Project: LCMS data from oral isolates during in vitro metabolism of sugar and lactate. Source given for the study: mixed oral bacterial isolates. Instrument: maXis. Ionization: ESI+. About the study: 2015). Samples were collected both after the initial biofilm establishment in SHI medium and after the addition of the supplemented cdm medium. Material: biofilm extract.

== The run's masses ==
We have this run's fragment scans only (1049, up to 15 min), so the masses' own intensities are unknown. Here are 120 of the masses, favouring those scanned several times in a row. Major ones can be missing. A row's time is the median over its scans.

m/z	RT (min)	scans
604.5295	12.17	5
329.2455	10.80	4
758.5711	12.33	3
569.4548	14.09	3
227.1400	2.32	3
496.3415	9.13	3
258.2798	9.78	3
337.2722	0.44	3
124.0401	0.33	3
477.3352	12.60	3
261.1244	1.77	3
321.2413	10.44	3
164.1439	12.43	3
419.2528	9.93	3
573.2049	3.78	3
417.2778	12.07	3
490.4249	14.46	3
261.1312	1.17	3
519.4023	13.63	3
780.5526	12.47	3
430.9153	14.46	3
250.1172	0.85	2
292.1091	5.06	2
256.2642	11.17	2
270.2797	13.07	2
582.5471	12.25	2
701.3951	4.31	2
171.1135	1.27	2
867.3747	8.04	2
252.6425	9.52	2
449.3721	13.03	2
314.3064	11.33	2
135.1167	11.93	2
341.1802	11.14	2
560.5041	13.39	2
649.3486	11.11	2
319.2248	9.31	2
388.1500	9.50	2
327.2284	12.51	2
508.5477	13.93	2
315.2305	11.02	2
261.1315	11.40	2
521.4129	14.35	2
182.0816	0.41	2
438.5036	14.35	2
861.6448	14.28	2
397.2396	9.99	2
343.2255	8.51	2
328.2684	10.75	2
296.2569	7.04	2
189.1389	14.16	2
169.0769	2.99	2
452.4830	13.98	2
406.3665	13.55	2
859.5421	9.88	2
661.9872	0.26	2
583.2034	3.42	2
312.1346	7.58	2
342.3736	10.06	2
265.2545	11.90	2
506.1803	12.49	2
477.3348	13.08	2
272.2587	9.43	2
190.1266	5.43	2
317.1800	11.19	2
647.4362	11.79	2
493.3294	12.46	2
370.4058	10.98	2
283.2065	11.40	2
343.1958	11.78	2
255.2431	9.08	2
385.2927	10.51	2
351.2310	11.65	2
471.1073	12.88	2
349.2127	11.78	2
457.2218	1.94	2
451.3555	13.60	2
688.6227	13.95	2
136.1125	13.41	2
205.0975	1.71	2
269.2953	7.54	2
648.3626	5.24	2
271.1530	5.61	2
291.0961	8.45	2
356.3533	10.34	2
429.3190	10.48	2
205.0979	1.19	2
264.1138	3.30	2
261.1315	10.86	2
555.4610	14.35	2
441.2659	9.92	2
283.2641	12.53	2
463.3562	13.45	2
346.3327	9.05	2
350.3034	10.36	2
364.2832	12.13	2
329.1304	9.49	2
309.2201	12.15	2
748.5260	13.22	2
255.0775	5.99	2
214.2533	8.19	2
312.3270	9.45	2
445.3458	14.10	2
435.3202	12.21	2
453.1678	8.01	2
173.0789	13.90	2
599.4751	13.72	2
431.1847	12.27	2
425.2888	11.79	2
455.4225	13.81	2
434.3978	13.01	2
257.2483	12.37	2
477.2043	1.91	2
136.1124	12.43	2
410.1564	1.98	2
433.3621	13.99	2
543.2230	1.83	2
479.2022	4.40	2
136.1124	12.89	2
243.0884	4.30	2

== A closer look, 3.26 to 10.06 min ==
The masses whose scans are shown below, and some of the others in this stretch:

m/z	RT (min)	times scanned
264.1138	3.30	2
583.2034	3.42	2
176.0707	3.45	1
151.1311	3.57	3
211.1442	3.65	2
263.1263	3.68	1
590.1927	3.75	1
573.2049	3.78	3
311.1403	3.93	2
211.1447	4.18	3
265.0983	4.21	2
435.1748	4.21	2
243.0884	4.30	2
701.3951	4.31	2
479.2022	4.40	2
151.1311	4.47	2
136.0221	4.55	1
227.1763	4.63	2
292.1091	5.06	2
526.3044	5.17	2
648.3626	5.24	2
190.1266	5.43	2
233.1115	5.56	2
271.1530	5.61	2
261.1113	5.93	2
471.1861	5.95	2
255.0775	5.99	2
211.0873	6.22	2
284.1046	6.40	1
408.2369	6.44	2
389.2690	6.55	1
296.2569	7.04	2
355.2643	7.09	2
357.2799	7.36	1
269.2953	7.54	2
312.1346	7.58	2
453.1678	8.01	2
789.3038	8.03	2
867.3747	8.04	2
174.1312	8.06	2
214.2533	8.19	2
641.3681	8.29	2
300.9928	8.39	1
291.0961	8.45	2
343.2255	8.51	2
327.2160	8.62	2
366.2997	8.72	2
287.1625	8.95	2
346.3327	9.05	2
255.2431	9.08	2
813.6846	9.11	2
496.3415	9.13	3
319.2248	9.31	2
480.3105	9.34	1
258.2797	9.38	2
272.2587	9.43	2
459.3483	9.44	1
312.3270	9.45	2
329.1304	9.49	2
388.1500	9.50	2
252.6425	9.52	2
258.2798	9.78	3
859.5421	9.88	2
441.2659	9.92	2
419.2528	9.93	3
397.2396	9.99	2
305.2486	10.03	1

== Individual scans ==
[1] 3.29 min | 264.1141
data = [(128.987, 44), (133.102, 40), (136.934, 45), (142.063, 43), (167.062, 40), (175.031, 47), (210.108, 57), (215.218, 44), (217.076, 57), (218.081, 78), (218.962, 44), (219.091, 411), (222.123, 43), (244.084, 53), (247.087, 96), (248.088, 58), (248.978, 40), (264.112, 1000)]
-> Ion formula probably C16H14N3O+.
Peak formulas, by exact mass: 264.112: precursor; 247.087: C16H11N2O+ loss of NH3; 219.091: C15H11N2+ loss of CH3NO; 217.076: C15H9N2+ loss of CH5NO; 167.062: C11H7N2+ loss of C5H7NO

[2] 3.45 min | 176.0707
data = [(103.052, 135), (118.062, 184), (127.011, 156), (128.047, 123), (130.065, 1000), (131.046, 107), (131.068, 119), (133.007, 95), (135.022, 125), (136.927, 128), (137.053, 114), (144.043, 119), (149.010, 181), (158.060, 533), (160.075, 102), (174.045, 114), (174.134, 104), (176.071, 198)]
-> Ion C10H10NO2+, likely [M+H]+ of C10H9NO2; structure open.
Chance of each structure for C10H9NO2 [M+H]+: 7-hydroxy-4-methyl-1H-quinolin-2-one, Cc1cc(=O)[nH]c2cc(O)ccc12 (7%); Indole-3-acetic acid, O=C(O)Cc1c[nH]c2ccccc12 (5%); 3-methyl-quinolin-2,8-diol, Cc1cc2cccc(O)c2nc1O (5%); something else (83%)
Peak formulas, by exact mass: 176.071: precursor; 158.060: C10H8NO+ loss of H2O; 144.043: C9H6NO+ loss of CH4O; 130.065: C9H8N+ loss of CH2O2; 128.047: C9H6N+ loss of CH4O2

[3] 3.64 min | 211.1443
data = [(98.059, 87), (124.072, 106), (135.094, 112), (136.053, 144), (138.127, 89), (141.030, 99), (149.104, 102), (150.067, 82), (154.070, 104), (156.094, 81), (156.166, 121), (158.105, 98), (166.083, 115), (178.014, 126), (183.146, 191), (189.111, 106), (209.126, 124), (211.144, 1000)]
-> Ion formula probably C11H19N2O2+. A better scan would help confirm this.

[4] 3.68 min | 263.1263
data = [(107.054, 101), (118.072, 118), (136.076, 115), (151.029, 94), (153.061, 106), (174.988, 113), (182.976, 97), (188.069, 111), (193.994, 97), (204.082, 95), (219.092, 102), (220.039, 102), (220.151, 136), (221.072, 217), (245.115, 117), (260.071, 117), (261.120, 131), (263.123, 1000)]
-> Losses from the precursor: H2O to 245.115. Formula: undetermined. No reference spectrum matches.

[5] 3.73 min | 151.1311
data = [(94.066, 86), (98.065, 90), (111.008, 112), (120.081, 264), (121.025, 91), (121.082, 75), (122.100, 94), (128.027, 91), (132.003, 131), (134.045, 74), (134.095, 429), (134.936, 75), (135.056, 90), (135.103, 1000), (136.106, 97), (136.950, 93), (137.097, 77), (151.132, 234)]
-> Formula: undetermined. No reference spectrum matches.

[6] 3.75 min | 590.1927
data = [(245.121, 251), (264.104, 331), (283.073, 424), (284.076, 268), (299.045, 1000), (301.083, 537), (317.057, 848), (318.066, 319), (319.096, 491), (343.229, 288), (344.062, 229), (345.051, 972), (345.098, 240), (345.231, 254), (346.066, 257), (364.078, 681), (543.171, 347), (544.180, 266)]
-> Losses from the precursor: CH2O2 to 544.180. Tentative formulas, best first: C28H32NO13+ 0.09. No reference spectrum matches.

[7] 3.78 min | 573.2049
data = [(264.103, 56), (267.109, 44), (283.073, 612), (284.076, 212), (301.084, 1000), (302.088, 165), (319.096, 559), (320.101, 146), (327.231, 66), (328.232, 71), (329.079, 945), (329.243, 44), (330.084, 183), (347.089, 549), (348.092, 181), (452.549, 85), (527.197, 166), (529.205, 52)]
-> Losses from the precursor: CH2O2 to 527.197. Tentative formulas, best first: C26H39O10P2+ 0.14. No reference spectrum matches.

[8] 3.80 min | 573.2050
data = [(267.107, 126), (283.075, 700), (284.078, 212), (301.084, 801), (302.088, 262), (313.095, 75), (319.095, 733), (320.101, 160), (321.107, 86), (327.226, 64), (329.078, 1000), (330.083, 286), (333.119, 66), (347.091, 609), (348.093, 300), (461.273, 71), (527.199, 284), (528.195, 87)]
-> Losses from the precursor: CH2O2 to 527.199. Tentative formulas, best first: C35H29N2O6+ 0.19. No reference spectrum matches.

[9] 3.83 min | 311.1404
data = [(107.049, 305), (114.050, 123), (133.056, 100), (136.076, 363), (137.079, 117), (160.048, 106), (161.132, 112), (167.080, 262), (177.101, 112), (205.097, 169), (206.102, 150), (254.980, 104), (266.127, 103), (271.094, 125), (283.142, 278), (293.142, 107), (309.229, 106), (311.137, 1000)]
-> Ion formula probably C18H19N2O3+.
Chance of each structure for C18H18N2O3 [M+H]+: cyclo(L-Tyr-Phe), O=C1NC(Cc2ccc(O)cc2)C(=O)NC1Cc1ccccc1 (14%); something else (86%)
Peak formulas, by exact mass: 311.137: precursor; 283.142: C17H19N2O2+ loss of CO; 205.097: C11H13N2O2+; 177.101: C10H13N2O+; 167.080: C8H11N2O2+; 136.076: C8H10NO+; 107.049: C7H7O+

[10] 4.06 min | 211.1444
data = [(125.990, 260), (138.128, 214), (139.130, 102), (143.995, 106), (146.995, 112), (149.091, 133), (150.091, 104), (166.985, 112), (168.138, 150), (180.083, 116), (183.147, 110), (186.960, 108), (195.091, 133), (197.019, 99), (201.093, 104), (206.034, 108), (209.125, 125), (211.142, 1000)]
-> Ion formula probably C11H19N2O2+. A better scan would help confirm this.

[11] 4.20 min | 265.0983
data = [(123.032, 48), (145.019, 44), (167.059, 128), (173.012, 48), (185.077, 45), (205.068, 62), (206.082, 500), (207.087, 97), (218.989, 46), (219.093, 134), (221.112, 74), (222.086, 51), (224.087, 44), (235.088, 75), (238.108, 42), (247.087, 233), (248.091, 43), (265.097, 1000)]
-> Ion C16H13N2O2+, likely [M+H]+ of C16H12N2O2; structure open.
Chance of each structure for C16H12N2O2 [M+H]+: Perlolyrine, OCc1ccc(-c2nccc3c2[nH]c2ccccc23)o1 (46%); [2-(9H-pyrido[3,4-b]indol-1-yl)furan-3-yl]methanol, OCc1ccoc1-c1nccc2c1[nH]c1ccccc12 (8%); OCc1ccc(-c2nccc3[nH]c4ccccc4c23)o1 (6%); something else (40%)
Peak formulas, by exact mass: 265.097: precursor; 247.087: C16H11N2O+ loss of H2O; 235.088: C15H11N2O+ loss of CH2O; 219.093: C15H11N2+ loss of CH2O2; 167.059: C11H7N2+ loss of C5H6O2

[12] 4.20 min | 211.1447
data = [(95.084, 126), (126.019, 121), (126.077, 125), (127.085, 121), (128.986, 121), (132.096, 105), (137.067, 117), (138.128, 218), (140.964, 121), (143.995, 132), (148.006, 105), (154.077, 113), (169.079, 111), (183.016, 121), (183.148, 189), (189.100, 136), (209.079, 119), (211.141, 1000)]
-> Ion formula probably C11H19N2O2+.

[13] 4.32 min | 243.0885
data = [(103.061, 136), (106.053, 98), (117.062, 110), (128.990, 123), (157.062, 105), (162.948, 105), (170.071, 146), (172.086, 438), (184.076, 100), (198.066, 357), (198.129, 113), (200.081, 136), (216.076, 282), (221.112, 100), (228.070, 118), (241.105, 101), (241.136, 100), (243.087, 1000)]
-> [M+H]+ of C12H10N4O2; best candidate, uncertain: lumichrome, Cc1cc2nc3[nH]c(=O)[nH]c(=O)c3nc2cc1C.

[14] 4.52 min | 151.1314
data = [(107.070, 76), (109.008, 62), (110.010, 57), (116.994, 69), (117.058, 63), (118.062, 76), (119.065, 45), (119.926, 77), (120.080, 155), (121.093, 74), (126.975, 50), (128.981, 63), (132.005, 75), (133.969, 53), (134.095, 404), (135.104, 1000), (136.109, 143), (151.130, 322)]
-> Ion formula probably C10H16N+. The selected precursor is its M+1 isotope peak.

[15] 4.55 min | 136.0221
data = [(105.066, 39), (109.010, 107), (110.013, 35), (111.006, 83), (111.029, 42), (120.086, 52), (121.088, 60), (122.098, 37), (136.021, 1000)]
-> Ion formula probably C7H6NS+.

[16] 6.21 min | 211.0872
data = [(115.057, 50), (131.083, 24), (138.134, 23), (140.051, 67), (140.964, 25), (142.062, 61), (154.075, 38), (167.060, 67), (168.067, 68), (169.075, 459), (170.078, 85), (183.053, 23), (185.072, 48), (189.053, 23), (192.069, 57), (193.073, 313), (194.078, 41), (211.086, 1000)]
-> C13H10N2O, seen as [M+H]+; assigned to 1-acetyl beta carboline, CC(=O)c1nccc2c1[nH]c1ccccc12. Likely class: Harmala alkaloids.
Chance of each structure for C13H10N2O [M+H]+: 1-acetyl beta carboline, CC(=O)c1nccc2c1[nH]c1ccccc12 (90%); something else (10%)
Peak formulas, by exact mass: 211.086: precursor; 193.073: C13H9N2+ loss of H2O; 185.072: C11H9N2O+ loss of C2H2; 183.053: C11H7N2O+ loss of C2H4; 169.075: C11H9N2+ loss of C2H2O; 167.060: C11H7N2+ loss of C2H4O

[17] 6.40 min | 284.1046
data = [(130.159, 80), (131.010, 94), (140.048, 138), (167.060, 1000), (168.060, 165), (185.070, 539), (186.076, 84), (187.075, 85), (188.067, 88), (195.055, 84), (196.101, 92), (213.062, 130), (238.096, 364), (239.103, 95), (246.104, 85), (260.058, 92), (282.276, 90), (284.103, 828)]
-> Ion C15H14N3O3+, likely [M+H]+ of C15H13N3O3; structure open.
Chance of each structure for C15H13N3O3 [M+H]+: 2-(9H-pyrido[3,4-b]indole-3-carbonylamino)propanoic acid, CC(NC(=O)c1cc2c(cn1)[nH]c1ccccc12)C(=O)O (51%); CC(NC(=O)c1nccc2c1[nH]c1ccccc12)C(=O)O (in silico) (8%); something else (41%)
Peak formulas, by exact mass: 284.103: precursor; 238.096: C14H12N3O+ loss of CH2O2; 195.055: C12H7N2O+ loss of C3H7NO2; 185.070: C11H9N2O+ loss of C4H5NO2; 167.060: C11H7N2+; 140.048: C10H6N+

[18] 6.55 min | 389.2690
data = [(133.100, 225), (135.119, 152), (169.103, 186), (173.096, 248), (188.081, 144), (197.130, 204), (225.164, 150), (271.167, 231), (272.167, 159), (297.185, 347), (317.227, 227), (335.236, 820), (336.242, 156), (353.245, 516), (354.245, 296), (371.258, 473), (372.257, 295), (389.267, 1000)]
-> Ion formula C24H37O4+; adduct and structure open. Likely class: Steroids and steroid derivatives.
Chance of each structure for C24H36O4 [M+H]+: 3,12-Diketocholanic acid, CC(CCC(=O)O)C1CCC2C3CCC4CC(=O)CCC4(C)C3CC(=O)C12C (20%); something else (80%)
Peak formulas, by exact mass: 389.267: precursor; 371.258: C24H35O3+ loss of H2O; 353.245: C24H33O2+ loss of 2 H2O; 335.236: C24H31O+ loss of 3 H2O; 317.227: C24H29+; 271.167: C18H23O2+; 225.164: C17H21+; 197.130: C15H17+; 173.096: C12H13O+; 169.103: C13H13+; 133.100: C10H13+

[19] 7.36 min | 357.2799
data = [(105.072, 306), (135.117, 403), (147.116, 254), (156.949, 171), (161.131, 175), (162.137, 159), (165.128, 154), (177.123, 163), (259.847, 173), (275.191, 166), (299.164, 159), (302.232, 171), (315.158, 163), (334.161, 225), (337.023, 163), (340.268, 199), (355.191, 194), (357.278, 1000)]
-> Ion formula probably C24H37O2+. Some main peaks are unassigned, so the spectrum may be mixed.

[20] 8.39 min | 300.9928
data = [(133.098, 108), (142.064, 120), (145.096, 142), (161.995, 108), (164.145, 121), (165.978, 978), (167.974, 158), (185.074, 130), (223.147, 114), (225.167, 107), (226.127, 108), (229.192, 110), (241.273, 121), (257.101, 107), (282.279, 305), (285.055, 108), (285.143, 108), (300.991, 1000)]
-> Ion formula probably C14H9N2S3+.

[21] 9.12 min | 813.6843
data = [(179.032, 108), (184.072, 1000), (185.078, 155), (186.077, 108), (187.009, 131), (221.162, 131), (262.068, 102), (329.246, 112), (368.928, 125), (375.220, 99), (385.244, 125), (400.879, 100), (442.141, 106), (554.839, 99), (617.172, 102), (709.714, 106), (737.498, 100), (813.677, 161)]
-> [M+H]+ of SM 42:2;O2, C47H93N2O6P (rule-based lipid annotation).
Peak formulas, by exact mass: 813.677: precursor; 221.162: C13H21N2O+; 187.009: C2H8N2O6P+; 184.072: C5H15NO4P+

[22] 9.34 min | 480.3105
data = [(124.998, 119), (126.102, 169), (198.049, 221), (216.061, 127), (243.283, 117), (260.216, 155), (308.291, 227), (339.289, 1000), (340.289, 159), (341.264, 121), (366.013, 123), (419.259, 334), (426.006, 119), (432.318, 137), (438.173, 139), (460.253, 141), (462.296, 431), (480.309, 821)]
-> Ion formula C23H47NO7P+; adduct and structure open. Likely class: Glycerophospholipids.
Peak formulas, by exact mass: 480.309: precursor; 462.296: C23H45NO6P+ loss of H2O; 419.259: C21H40O6P+ loss of C2H7NO; 341.264: C20H37O4+; 339.289: C21H39O3+; 308.291: C20H38NO+; 216.061: C5H15NO6P+; 124.998: C2H6O4P+

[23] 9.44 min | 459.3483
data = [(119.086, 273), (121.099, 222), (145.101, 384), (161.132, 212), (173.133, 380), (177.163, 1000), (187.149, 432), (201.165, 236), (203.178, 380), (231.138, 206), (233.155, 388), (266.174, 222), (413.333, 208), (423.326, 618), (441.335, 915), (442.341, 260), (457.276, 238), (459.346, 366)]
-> Ion formula C29H47O4+; adduct and structure open.
Peak formulas, by exact mass: 459.346: precursor; 441.335: C29H45O3+ loss of H2O; 423.326: C29H43O2+ loss of 2 H2O; 233.155: C15H21O2+; 231.138: C15H19O2+; 203.178: C15H23+; 201.165: C15H21+; 187.149: C14H19+; 177.163: C13H21+; 173.133: C13H17+; 161.132: C12H17+; 145.101: C11H13+; 119.086: C9H11+

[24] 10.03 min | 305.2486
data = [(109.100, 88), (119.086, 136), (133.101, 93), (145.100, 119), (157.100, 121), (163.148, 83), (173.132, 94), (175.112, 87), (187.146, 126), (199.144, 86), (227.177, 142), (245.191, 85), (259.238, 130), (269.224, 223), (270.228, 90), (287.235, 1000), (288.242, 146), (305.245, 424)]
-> Ion C20H33O2+, likely [M+H]+ of C20H32O2; structure open.
Chance of each structure for C20H32O2 [M+H]+: C=C1CCCC(C)CCC2=C(C)C3C1CCC3(C)C(O)C2O (6%); mestanolone, CC12CCC(=O)CC1CCC1C2CCC2(C)C1CCC2(C)O (6%); cladiellin (cladiella-6Z,11(17)-dien-3-ol), C=C1CCC(C(C)C)C2C1C1CC(C)=CCCC(C)(O)C2O1 (3%); something else (85%)
Peak formulas, by exact mass: 305.245: precursor; 287.235: C20H31O+ loss of H2O; 269.224: C20H29+ loss of 2 H2O; 245.191: C17H25O+ loss of C3H8O; 227.177: C17H23+; 187.146: C14H19+; 175.112: C12H15O+; 173.132: C13H17+; 163.148: C12H19+; 157.100: C12H13+; 145.100: C11H13+; 133.101: C10H13+; 119.086: C9H11+; 109.100: C8H13+

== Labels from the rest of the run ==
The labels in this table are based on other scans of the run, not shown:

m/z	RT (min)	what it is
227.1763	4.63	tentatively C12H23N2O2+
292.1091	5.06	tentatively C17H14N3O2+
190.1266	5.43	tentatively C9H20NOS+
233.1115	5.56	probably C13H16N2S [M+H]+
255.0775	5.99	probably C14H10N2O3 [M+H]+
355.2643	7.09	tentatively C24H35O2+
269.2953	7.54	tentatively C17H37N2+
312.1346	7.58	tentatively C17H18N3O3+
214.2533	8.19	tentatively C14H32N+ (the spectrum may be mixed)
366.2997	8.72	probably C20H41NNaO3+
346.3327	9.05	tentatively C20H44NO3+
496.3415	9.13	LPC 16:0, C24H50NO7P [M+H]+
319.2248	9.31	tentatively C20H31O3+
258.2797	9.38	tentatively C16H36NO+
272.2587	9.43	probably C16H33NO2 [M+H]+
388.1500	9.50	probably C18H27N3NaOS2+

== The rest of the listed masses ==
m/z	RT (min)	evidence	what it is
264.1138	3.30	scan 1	tentatively C16H14N3O+
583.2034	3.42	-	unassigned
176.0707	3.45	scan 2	probably C10H9NO2 [M+H]+
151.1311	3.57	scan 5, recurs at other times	unassigned (perhaps background, or a peak's tail)
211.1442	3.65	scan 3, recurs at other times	tentatively C11H19N2O2+ (perhaps background, or a peak's tail)
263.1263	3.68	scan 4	unassigned
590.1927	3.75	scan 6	unassigned
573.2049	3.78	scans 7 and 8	unassigned
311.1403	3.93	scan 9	tentatively C18H19N2O3+
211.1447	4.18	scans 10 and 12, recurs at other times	tentatively C11H19N2O2+ (perhaps background, or a peak's tail)
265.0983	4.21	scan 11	probably C16H12N2O2 [M+H]+
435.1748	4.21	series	probably an ethoxylated polymer, in a series 44.026 Da apart in neutral mass
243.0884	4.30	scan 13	tentatively lumichrome, C12H10N4O2 [M+H]+
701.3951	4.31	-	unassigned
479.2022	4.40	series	probably an ethoxylated polymer, in a series 44.026 Da apart in neutral mass
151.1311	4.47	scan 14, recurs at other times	perhaps an isotope peak of C10H16N+ (perhaps background, or a peak's tail)
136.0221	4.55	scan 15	tentatively C7H6NS+
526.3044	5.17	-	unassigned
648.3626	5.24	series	probably an ethoxylated polymer, in a series 44.026 Da apart in neutral mass
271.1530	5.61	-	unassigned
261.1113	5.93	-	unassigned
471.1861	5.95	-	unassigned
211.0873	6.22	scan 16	1-acetyl beta carboline, C13H10N2O [M+H]+
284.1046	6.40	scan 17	probably C15H13N3O3 [M+H]+
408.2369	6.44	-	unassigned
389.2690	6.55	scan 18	C24H37O4+
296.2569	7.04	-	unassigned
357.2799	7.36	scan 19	tentatively C24H37O2+ (the spectrum may be mixed)
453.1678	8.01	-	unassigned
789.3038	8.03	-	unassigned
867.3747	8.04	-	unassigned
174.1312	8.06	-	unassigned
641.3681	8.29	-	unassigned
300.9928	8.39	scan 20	tentatively C14H9N2S3+
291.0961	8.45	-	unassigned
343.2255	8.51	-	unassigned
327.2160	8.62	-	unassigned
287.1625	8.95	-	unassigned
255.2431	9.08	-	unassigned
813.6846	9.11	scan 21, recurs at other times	SM 42:2;O2, C47H93N2O6P [M+H]+ (perhaps background, or a peak's tail)
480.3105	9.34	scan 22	C23H47NO7P+
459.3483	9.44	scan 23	C29H47O4+
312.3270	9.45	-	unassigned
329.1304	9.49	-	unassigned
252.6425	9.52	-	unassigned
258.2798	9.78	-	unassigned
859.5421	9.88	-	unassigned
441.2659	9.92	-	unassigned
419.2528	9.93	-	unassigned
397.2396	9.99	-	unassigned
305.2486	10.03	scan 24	probably C20H32O2 [M+H]+